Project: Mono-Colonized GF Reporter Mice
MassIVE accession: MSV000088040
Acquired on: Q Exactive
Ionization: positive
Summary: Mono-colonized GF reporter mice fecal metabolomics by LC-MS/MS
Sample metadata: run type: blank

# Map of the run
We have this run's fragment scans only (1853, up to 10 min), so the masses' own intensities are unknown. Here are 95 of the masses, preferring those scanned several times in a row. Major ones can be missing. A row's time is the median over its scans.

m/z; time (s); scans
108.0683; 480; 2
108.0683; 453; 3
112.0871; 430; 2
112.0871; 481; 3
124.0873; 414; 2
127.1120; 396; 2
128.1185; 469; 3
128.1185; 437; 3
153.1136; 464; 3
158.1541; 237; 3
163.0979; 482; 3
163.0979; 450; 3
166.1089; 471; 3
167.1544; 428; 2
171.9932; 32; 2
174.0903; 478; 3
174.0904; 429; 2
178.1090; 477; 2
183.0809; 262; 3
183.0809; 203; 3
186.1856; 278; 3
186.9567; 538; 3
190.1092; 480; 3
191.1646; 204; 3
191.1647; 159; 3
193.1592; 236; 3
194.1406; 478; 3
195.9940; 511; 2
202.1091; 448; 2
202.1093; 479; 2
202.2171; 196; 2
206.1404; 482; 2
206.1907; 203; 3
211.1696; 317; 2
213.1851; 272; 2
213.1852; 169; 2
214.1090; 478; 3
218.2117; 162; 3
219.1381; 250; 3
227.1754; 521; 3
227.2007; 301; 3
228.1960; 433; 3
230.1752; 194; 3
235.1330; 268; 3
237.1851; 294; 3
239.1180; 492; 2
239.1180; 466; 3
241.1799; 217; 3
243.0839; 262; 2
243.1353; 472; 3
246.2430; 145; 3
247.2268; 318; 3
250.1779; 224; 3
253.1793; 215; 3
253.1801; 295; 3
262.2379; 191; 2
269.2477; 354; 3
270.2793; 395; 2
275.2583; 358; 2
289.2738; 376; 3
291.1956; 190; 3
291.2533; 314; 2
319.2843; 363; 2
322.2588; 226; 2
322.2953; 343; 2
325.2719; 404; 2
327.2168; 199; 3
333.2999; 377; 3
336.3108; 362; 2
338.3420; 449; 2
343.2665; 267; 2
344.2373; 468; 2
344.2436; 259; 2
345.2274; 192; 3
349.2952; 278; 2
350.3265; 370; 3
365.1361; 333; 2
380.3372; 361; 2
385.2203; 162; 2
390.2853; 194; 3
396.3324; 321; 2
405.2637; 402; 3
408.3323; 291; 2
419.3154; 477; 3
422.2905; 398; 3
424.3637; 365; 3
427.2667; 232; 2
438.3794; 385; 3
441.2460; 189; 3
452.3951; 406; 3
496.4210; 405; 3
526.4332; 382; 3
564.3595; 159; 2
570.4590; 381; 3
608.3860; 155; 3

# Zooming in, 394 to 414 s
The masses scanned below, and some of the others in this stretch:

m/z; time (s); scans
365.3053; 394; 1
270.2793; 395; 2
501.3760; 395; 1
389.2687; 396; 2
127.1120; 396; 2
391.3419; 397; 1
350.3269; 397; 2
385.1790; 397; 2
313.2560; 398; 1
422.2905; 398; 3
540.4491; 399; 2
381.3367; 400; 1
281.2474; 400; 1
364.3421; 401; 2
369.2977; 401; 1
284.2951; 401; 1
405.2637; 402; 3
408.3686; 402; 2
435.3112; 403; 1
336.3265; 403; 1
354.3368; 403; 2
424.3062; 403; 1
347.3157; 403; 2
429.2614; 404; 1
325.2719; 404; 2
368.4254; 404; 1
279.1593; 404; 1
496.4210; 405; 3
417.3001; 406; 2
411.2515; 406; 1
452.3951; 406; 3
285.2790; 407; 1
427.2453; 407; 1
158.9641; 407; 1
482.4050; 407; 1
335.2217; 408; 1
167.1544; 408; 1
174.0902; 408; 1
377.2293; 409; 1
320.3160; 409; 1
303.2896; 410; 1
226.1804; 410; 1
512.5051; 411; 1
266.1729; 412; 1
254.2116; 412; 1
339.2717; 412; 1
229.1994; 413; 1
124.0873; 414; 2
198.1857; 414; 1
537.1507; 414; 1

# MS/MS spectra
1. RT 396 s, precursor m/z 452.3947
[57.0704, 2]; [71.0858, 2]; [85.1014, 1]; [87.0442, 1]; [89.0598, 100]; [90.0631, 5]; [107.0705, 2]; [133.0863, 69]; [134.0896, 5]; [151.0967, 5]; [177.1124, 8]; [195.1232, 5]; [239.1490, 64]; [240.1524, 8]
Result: Likely CCCCCCCCCCCCCCOCCOCCOCCOCCOCCO or a close isomer (C24H50O6, [M+NH4]+). (p = 0.75). Class: Organooxygen compounds.
Peak formulas, by exact mass:
- 151.0967 C6H15O4+
- 195.1232 C8H19O5+
- 239.1490 C10H23O6+

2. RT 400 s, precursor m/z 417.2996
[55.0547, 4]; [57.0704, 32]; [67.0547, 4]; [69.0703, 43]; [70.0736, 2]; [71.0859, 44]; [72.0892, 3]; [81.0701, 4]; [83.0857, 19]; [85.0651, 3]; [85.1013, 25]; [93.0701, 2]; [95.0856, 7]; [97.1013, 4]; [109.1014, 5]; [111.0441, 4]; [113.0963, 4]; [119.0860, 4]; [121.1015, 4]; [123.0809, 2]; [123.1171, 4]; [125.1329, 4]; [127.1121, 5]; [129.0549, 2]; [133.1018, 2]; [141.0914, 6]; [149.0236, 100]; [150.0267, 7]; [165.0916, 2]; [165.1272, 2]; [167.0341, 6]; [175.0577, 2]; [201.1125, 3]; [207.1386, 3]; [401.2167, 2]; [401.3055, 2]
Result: Tentative composition C26H41O4+. (p = 0.57).
Peak formulas, by exact mass:
- 55.0547 C4H7+
- 57.0704 C4H9+
- 67.0547 C5H7+
- 69.0703 C5H9+
- 71.0859 C5H11+
- 81.0701 C6H9+
- 83.0857 C6H11+
- 85.1013 C6H13+
- 95.0856 C7H11+
- 97.1013 C7H13+
- 109.1014 C8H13+
- 113.0963 C7H13O+
- 119.0860 C9H11+
- 125.1329 C9H17+
- 127.1121 C8H15O+
- 141.0914 C8H13O2+
- 149.0236 C8H5O3+
- 167.0341 C8H7O4+

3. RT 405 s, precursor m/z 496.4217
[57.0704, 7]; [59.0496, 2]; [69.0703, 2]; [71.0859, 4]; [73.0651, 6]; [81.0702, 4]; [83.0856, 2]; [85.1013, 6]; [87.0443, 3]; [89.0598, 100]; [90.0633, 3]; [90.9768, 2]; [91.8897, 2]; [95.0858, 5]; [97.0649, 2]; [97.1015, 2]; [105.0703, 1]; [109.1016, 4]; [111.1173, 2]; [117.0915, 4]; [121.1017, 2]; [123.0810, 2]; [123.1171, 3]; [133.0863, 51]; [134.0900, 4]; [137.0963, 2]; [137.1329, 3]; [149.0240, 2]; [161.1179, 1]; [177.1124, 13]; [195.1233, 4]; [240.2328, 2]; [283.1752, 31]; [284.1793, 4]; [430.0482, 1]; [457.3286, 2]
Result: Ion C26H58NO7+, likely [M+NH4]+ of C26H54O7; structure open. (p = 0.87).
Peak formulas, by exact mass:
- 57.0704 C4H9+
- 71.0859 C5H11+
- 73.0651 C4H9O+
- 81.0702 C6H9+
- 85.1013 C6H13+
- 95.0858 C7H11+
- 109.1016 C8H13+
- 117.0915 C6H13O2+
- 283.1752 C12H27O7+

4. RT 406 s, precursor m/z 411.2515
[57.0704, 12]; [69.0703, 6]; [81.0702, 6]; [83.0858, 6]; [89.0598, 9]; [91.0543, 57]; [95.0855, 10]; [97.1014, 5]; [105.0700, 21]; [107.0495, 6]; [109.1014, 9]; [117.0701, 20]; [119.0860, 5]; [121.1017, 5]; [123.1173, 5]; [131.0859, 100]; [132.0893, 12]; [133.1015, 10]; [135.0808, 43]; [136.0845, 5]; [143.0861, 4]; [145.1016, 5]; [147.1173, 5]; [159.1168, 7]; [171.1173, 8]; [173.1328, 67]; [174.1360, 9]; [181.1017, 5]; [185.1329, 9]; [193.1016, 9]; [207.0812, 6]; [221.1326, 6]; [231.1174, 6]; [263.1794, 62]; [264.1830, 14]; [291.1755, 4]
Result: Ion C26H35O4+, likely [M+H]+ of C26H34O4; structure open. (p = 0.97).
Peak formulas, by exact mass:
- 57.0704 C4H9+
- 69.0703 C5H9+
- 81.0702 C6H9+
- 83.0858 C6H11+
- 91.0543 C7H7+
- 95.0855 C7H11+
- 97.1014 C7H13+
- 105.0700 C8H9+
- 107.0495 C7H7O+
- 109.1014 C8H13+
- 117.0701 C9H9+
- 119.0860 C9H11+
- 123.1173 C9H15+
- 131.0859 C10H11+
- 133.1015 C10H13+
- 135.0808 C9H11O+
- 143.0861 C11H11+
- 145.1016 C11H13+
- 147.1173 C11H15+
- 159.1168 C12H15+
- 171.1173 C13H15+
- 173.1328 C13H17+
- 181.1017 C14H13+
- 185.1329 C14H17+
- 193.1016 C15H13+
- 207.0812 C15H11O+
- 221.1326 C17H17+
- 263.1794 C20H23+
- 291.1755 C21H23O+

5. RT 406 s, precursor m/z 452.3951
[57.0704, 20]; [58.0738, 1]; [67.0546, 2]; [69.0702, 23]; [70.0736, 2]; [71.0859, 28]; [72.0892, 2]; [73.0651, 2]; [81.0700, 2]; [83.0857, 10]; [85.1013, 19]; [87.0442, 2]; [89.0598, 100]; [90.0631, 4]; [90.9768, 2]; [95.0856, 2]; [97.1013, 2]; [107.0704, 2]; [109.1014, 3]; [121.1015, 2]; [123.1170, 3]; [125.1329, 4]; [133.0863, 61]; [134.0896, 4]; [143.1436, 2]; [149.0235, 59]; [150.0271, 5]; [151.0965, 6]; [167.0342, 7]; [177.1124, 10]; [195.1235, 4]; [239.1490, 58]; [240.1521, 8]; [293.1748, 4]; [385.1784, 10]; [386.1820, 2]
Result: Tentatively CCCCCCCCCCCCCCOCCOCCOCCOCCOCCO or a related isomer (C24H50O6, [M+NH4]+). (p = 0.52).
Peak formulas, by exact mass:
- 57.0704 C4H9+
- 69.0702 C5H9+
- 71.0859 C5H11+
- 83.0857 C6H11+
- 85.1013 C6H13+
- 125.1329 C9H17+
- 151.0965 C6H15O4+
- 195.1235 C8H19O5+
- 239.1490 C10H23O6+
Ranked candidates for C24H50O6 [M+NH4]+:
- CCCCCCCCCCCCCCOCCOCCOCCOCCOCCO: 0.32
- not listed: 0.68

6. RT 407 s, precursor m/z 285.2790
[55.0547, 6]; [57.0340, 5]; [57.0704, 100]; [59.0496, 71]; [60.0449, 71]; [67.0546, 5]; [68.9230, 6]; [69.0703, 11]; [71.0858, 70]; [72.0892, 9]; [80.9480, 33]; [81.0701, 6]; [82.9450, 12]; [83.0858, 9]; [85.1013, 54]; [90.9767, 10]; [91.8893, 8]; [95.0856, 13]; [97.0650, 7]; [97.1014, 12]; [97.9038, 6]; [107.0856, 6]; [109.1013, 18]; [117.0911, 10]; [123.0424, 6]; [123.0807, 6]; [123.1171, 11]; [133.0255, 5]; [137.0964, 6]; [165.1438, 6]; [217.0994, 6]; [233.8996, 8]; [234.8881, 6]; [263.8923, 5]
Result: Ion C18H37O2+, likely [M+H]+ of C18H36O2; structure open. (p = 0.90).
Peak formulas, by exact mass:
- 55.0547 C4H7+
- 57.0340 C3H5O+
- 57.0704 C4H9+
- 59.0496 C3H7O+
- 67.0546 C5H7+
- 69.0703 C5H9+
- 71.0858 C5H11+
- 81.0701 C6H9+
- 83.0858 C6H11+
- 85.1013 C6H13+
- 95.0856 C7H11+
- 97.0650 C6H9O+
- 97.1014 C7H13+
- 107.0856 C8H11+
- 109.1013 C8H13+
- 117.0911 C6H13O2+
- 123.1171 C9H15+

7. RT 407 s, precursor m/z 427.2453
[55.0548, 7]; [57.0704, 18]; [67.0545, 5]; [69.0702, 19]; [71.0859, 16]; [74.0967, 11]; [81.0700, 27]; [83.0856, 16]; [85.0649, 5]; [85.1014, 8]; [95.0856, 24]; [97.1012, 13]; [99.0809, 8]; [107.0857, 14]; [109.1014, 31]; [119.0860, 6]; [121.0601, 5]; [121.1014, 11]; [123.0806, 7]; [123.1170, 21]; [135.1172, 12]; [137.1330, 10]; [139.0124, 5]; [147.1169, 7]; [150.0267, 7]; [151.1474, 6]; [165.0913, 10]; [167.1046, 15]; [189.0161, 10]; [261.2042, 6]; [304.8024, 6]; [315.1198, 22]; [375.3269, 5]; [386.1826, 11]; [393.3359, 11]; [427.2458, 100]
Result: Tentative composition C24H36NaO5+. (p = 0.56).
Peak formulas, by exact mass:
- 55.0548 C4H7+
- 57.0704 C4H9+
- 67.0545 C5H7+
- 69.0702 C5H9+
- 71.0859 C5H11+
- 81.0700 C6H9+
- 83.0856 C6H11+
- 85.0649 C5H9O+
- 85.1014 C6H13+
- 95.0856 C7H11+
- 97.1012 C7H13+
- 99.0809 C6H11O+
- 107.0857 C8H11+
- 109.1014 C8H13+
- 119.0860 C9H11+
- 123.0806 C8H11O+
- 123.1170 C9H15+
- 135.1172 C10H15+
- 137.1330 C10H17+
- 147.1169 C11H15+
- 151.1474 C11H19+
- 165.0913 C10H13O2+
- 167.1046 C8H16NaO2+
- 189.0161 C8H6NaO4+
- 315.1198 C16H20NaO5+
- 427.2458 C24H36NaO5+ precursor

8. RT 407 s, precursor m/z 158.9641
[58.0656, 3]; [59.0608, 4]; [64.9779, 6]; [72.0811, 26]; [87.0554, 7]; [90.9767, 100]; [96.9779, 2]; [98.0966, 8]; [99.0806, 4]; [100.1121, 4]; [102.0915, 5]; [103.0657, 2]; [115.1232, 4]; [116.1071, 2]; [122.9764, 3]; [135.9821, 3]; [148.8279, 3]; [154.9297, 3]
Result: No annotation.

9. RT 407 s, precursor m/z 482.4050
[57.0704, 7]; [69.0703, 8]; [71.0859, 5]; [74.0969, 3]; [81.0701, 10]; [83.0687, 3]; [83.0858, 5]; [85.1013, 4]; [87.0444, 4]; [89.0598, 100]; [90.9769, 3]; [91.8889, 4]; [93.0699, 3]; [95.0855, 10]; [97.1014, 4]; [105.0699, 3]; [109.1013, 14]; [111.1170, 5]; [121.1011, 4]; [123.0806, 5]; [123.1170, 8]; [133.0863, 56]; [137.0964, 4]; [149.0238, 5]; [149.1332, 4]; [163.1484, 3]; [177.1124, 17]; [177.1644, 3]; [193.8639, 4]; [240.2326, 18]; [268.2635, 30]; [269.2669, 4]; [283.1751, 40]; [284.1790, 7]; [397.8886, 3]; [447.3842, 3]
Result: Ion C25H56NO7+, likely [M+NH4]+ of C25H52O7; structure open. (p = 0.81).
Peak formulas, by exact mass:
- 57.0704 C4H9+
- 69.0703 C5H9+
- 71.0859 C5H11+
- 81.0701 C6H9+
- 83.0858 C6H11+
- 95.0855 C7H11+
- 97.1014 C7H13+
- 109.1013 C8H13+
- 111.1170 C8H15+
- 123.0806 C8H11O+
- 123.1170 C9H15+
- 137.0964 C9H13O+
- 149.1332 C11H17+
- 240.2326 C15H30NO+
- 283.1751 C12H27O7+
Ranked candidates for C25H52O7 [M+NH4]+:
- CCCCCCCCCCCCCOCCOCCOCCOCCOCCOCCO: 0.13
- CCCCCCCCCCCC(C)OCCOCCOCCOCCOCCOCCO (in silico): 0.07
- not listed: 0.80

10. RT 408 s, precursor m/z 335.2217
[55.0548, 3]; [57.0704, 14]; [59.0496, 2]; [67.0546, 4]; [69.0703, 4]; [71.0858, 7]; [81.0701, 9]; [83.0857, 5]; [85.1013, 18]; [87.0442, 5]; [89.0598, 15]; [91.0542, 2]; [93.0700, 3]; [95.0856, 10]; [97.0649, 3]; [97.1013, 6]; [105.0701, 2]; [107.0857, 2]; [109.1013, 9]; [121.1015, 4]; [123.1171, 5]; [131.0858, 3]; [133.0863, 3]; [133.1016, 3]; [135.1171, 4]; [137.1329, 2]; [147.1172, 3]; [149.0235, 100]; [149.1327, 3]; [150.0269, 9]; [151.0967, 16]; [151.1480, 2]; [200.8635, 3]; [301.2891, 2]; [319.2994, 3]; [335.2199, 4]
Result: Ion C20H31O4+, likely [M+H]+ of C20H30O4; structure open. (p = 0.86).
Peak formulas, by exact mass:
- 57.0704 C4H9+
- 67.0546 C5H7+
- 69.0703 C5H9+
- 71.0858 C5H11+
- 81.0701 C6H9+
- 83.0857 C6H11+
- 85.1013 C6H13+
- 87.0442 C4H7O2+
- 95.0856 C7H11+
- 97.1013 C7H13+
- 109.1013 C8H13+
- 123.1171 C9H15+
- 149.0235 C8H5O3+
- 151.0967 C6H15O4+
- 335.2199 C20H31O4+ precursor

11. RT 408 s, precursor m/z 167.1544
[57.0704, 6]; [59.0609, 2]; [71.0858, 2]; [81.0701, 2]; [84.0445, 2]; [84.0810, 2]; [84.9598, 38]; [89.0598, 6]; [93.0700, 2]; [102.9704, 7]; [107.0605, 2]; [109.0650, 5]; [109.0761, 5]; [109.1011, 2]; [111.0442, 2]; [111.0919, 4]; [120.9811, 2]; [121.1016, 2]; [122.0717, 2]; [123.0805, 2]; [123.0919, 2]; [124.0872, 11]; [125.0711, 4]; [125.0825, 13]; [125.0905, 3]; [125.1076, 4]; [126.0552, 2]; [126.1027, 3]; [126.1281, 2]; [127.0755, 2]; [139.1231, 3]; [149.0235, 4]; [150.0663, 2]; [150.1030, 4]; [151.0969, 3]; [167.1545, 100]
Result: Tentative composition C10H19N2+. The call may need more than this one scan.

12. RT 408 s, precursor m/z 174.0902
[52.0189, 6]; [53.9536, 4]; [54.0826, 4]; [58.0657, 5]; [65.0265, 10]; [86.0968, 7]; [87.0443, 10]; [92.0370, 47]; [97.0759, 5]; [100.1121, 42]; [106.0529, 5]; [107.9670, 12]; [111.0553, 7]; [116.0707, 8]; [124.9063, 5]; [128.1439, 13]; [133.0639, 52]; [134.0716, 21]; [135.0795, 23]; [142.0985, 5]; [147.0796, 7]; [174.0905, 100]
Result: Losses from the precursor: HCN to 147.0796. Small ions: 134.0716 C7H8N3+, 100.1121 C6H14N+, 97.0759 C5H9N2+, 86.0968 C5H12N+, 58.0657 C3H8N+.

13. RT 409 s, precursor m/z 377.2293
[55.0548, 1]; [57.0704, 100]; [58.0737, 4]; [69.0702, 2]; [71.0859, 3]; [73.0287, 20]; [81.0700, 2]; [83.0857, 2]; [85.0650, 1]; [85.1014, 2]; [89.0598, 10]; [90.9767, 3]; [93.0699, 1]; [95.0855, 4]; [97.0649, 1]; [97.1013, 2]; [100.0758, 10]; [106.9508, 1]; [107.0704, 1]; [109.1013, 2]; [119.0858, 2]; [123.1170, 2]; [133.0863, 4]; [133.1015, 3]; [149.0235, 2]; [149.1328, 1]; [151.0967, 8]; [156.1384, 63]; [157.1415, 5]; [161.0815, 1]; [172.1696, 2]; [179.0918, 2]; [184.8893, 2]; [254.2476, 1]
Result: Candidate ion formulas, none certain: C17H33N2O7+ 0.12. Small ions: 156.1384 C9H18NO+, 151.0967 C6H15O4+, 100.0758 C5H10NO+, 89.0598 C4H9O2+, 73.0287 C3H5O2+, 57.0704 C4H9+.

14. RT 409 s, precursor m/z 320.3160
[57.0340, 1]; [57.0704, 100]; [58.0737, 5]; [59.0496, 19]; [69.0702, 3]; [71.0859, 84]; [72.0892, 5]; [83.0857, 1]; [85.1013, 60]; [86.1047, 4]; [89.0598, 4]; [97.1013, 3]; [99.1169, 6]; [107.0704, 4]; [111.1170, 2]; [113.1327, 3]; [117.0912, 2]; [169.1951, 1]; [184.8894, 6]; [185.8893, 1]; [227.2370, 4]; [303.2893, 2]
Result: Ion C18H42NO3+, likely [M+NH4]+ of C18H38O3; structure open. (p = 0.86).
Peak formulas, by exact mass:
- 57.0704 C4H9+
- 59.0496 C3H7O+
- 71.0859 C5H11+
- 85.1013 C6H13+
- 99.1169 C7H15+
Ranked candidates for C18H38O3 [M+NH4]+:
- 1-(1-dodecoxypropan-2-yloxy)propan-2-ol, CCCCCCCCCCCCOCC(C)OCC(C)O: 0.24
- not listed: 0.76

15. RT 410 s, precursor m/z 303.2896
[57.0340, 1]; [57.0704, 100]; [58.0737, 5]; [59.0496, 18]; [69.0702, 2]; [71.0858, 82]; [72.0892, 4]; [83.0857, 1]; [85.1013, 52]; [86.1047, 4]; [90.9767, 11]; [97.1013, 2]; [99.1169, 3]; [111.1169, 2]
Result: Elutes with scan 14, and together they fit one molecule, C18H38O3, as [M+NH4]+ there and [M+H]+ here. Tentatively 1-(1-dodecoxypropan-2-yloxy)propan-2-ol, CCCCCCCCCCCCOCC(C)OCC(C)O or a related isomer (C18H38O3, [M+H]+). (p = 0.53). Class: Organooxygen compounds.
Peak formulas, by exact mass:
- 57.0704 C4H9+
- 59.0496 C3H7O+
- 71.0858 C5H11+
- 85.1013 C6H13+

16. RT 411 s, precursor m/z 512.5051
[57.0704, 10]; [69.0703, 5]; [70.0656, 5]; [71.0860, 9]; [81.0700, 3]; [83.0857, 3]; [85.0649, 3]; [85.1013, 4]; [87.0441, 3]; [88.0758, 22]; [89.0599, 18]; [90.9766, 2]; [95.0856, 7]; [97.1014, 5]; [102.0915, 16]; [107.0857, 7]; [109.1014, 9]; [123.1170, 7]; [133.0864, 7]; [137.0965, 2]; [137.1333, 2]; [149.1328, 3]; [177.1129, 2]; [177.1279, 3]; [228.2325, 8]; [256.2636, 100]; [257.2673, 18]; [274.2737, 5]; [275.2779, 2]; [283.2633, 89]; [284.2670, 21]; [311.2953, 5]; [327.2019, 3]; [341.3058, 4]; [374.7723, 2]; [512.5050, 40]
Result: Tentative composition C32H66NO3+. A better scan would help confirm this. (p = 0.57).
Peak formulas, by exact mass:
- 57.0704 C4H9+
- 69.0703 C5H9+
- 70.0656 C4H8N+
- 71.0860 C5H11+
- 88.0758 C4H10NO+
- 95.0856 C7H11+
- 97.1014 C7H13+
- 102.0915 C5H12NO+
- 107.0857 C8H11+
- 109.1014 C8H13+
- 123.1170 C9H15+
- 228.2325 C14H30NO+
- 256.2636 C16H34NO+
- 274.2737 C16H36NO2+
- 283.2633 C18H35O2+
- 311.2953 C20H39O2+
- 341.3058 C21H41O3+
- 512.5050 C32H66NO3+ precursor

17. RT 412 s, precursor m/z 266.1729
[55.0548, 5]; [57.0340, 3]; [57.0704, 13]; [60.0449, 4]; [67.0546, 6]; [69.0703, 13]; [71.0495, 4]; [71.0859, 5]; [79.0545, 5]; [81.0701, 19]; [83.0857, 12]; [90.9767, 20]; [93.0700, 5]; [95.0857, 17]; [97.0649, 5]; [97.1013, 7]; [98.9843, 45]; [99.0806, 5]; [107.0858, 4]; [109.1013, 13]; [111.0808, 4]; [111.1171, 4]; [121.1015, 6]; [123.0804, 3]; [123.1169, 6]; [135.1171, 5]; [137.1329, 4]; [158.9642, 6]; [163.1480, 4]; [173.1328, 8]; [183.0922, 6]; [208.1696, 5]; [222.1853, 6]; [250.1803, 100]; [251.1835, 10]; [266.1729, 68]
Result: Tentative composition C13H25NNaO3+. This ion alone may not settle the call. (p = 0.85).
Peak formulas, by exact mass:
- 55.0548 C4H7+
- 57.0704 C4H9+
- 67.0546 C5H7+
- 69.0703 C5H9+
- 71.0495 C4H7O+
- 71.0859 C5H11+
- 79.0545 C6H7+
- 81.0701 C6H9+
- 83.0857 C6H11+
- 93.0700 C7H9+
- 95.0857 C7H11+
- 97.0649 C6H9O+
- 97.1013 C7H13+
- 99.0806 C6H11O+
- 107.0858 C8H11+
- 109.1013 C8H13+
- 123.1169 C9H15+
- 135.1171 C10H15+
- 173.1328 C13H17+
- 208.1696 C13H22NO+
- 266.1729 C13H25NNaO3+ precursor

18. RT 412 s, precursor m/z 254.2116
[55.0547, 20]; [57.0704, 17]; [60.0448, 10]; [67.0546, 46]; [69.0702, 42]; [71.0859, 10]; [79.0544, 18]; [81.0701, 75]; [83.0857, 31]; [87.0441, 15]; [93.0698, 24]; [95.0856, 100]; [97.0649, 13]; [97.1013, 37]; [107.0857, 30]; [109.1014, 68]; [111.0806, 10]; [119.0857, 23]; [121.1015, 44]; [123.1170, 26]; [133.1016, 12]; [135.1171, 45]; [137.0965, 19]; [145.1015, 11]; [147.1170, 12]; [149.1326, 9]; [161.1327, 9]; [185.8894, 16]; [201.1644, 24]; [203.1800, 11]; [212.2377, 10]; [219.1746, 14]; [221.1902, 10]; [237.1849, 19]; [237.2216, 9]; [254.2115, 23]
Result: The ion is C15H28NO2+. (p = 1.00).
Peak formulas, by exact mass:
- 55.0547 C4H7+
- 57.0704 C4H9+
- 67.0546 C5H7+
- 69.0702 C5H9+
- 71.0859 C5H11+
- 79.0544 C6H7+
- 81.0701 C6H9+
- 83.0857 C6H11+
- 87.0441 C4H7O2+
- 93.0698 C7H9+
- 95.0856 C7H11+
- 97.0649 C6H9O+
- 97.1013 C7H13+
- 107.0857 C8H11+
- 109.1014 C8H13+
- 111.0806 C7H11O+
- 119.0857 C9H11+
- 123.1170 C9H15+
- 133.1016 C10H13+
- 135.1171 C10H15+
- 137.0965 C9H13O+
- 149.1326 C11H17+
- 161.1327 C12H17+
- 201.1644 C15H21+
- 219.1746 C15H23O+
- 237.1849 C15H25O2+
- 254.2115 C15H28NO2+ precursor

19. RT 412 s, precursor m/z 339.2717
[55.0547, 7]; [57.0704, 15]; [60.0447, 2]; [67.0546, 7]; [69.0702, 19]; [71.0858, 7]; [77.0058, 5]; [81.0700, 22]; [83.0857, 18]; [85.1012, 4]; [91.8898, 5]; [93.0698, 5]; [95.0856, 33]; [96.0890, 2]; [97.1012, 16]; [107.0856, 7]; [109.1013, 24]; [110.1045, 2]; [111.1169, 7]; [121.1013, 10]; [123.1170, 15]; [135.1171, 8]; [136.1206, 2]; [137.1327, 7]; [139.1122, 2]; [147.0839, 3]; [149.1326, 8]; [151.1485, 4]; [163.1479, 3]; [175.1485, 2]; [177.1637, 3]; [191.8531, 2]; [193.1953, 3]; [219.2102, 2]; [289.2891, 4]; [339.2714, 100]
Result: Candidate ion formulas, none certain: C21H39OS+ 0.89. If C21H39OS+: fragment formulas: 289.2891 C21H37+, 219.2102 C16H27+, 193.1953 C14H25+, 177.1637 C13H21+, 175.1485 C13H19+, 163.1479 C12H19+, 151.1485 C11H19+, 149.1326 C11H17+, 147.0839 C7H15OS+, 139.1122 C9H15O+, 137.1327 C10H17+, 135.1171 C10H15+, 123.1170 C9H15+, 111.1169 C8H15+, 109.1013 C8H13+, 107.0856 C8H11+, 97.1012 C7H13+, 95.0856 C7H11+, 93.0698 C7H9+, 85.1012 C6H13+, 83.0857 C6H11+, 81.0700 C6H9+, 77.0058 C2H5OS+, 71.0858 C5H11+, 69.0702 C5H9+, 67.0546 C5H7+, 57.0704 C4H9+, 55.0547 C4H7+.

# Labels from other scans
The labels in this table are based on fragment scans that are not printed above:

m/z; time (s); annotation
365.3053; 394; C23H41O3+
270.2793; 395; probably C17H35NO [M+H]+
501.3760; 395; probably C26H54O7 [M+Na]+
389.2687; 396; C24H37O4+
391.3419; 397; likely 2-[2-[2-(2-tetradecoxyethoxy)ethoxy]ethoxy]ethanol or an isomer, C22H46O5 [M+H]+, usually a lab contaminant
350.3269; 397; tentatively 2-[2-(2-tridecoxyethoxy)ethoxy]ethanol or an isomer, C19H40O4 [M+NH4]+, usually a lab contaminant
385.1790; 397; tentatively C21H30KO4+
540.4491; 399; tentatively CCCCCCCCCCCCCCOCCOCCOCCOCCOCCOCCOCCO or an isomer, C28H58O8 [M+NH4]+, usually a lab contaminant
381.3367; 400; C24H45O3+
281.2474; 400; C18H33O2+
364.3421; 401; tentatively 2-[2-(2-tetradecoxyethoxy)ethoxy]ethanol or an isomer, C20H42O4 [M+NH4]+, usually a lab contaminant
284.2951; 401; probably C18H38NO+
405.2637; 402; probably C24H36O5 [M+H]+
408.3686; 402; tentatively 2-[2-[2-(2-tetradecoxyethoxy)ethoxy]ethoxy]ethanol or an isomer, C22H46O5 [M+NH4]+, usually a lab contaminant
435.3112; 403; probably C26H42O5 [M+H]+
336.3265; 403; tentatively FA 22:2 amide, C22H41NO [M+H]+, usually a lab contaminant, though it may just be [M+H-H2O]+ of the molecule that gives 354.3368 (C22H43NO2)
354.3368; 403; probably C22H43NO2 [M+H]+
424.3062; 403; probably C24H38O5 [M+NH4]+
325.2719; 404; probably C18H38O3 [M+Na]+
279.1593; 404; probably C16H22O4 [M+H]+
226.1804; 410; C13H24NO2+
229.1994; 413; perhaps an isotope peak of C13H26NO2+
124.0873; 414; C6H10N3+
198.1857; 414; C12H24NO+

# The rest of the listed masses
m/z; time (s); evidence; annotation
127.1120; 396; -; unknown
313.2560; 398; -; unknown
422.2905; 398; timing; probably [M+NH4]+ of the molecule that gives 405.2637 (C24H36O5)
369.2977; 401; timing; probably [M+Na]+ of the molecule that gives 364.3421 (tentatively 2-[2-(2-tetradecoxyethoxy)ethoxy]ethanol or an isomer), usually a lab contaminant
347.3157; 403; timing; probably [M+H]+ of the molecule that gives 364.3421 (tentatively 2-[2-(2-tetradecoxyethoxy)ethoxy]ethanol or an isomer), usually a lab contaminant
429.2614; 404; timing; probably [M+Na]+ of the molecule that gives 424.3062 (C24H38O5)
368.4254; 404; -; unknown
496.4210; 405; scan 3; probably C26H54O7 [M+NH4]+, in a PEG-type series, so probably a contaminant
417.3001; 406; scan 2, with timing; probably [M+H-H2O]+ of the molecule that gives 435.3112 (C26H42O5)
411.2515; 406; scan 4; probably C26H34O4 [M+H]+
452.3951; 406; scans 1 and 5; likely CCCCCCCCCCCCCCOCCOCCOCCOCCOCCO or an isomer, C24H50O6 [M+NH4]+, usually a lab contaminant
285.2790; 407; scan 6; probably C18H36O2 [M+H]+
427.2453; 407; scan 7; tentatively C24H36NaO5+
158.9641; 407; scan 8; unknown
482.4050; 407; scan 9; probably C25H52O7 [M+NH4]+, in a PEG-type series, so probably a contaminant
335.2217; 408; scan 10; probably C20H30O4 [M+H]+
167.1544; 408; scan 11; tentatively C10H19N2+
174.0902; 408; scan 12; unknown
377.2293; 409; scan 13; unknown
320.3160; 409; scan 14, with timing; probably [M+NH4]+ of the molecule that gives 303.2896 (tentatively 1-(1-dodecoxypropan-2-yloxy)propan-2-ol or an isomer), usually a lab contaminant
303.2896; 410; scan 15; tentatively 1-(1-dodecoxypropan-2-yloxy)propan-2-ol or an isomer, C18H38O3 [M+H]+, usually a lab contaminant
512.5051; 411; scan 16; tentatively C32H66NO3+
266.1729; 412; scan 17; tentatively C13H25NNaO3+
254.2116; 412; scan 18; C15H28NO2+
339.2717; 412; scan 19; unknown
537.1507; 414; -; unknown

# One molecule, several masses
- At 401 s, 3 masses probably come from one molecule, tentatively 2-[2-(2-tetradecoxyethoxy)ethoxy]ethanol or an isomer (C20H42O4), usually a lab contaminant: 364.3421 [M+NH4]+, 347.3157 [M+H]+ and 369.2977 [M+Na]+.
- At 402 s, 2 masses probably come from one molecule, C24H36O5: 405.2637 [M+H]+ and 422.2905 [M+NH4]+.
- At 403 s, 2 masses probably come from one molecule, C26H42O5: 435.3112 [M+H]+ and 417.3001 [M+H-H2O]+.
- At 403 s, 2 masses probably come from one molecule, C24H38O5: 424.3062 [M+NH4]+ and 429.2614 [M+Na]+.
- At 410 s, 2 masses probably come from one molecule, tentatively 1-(1-dodecoxypropan-2-yloxy)propan-2-ol or an isomer (C18H38O3), usually a lab contaminant: 303.2896 [M+H]+ and 320.3160 [M+NH4]+.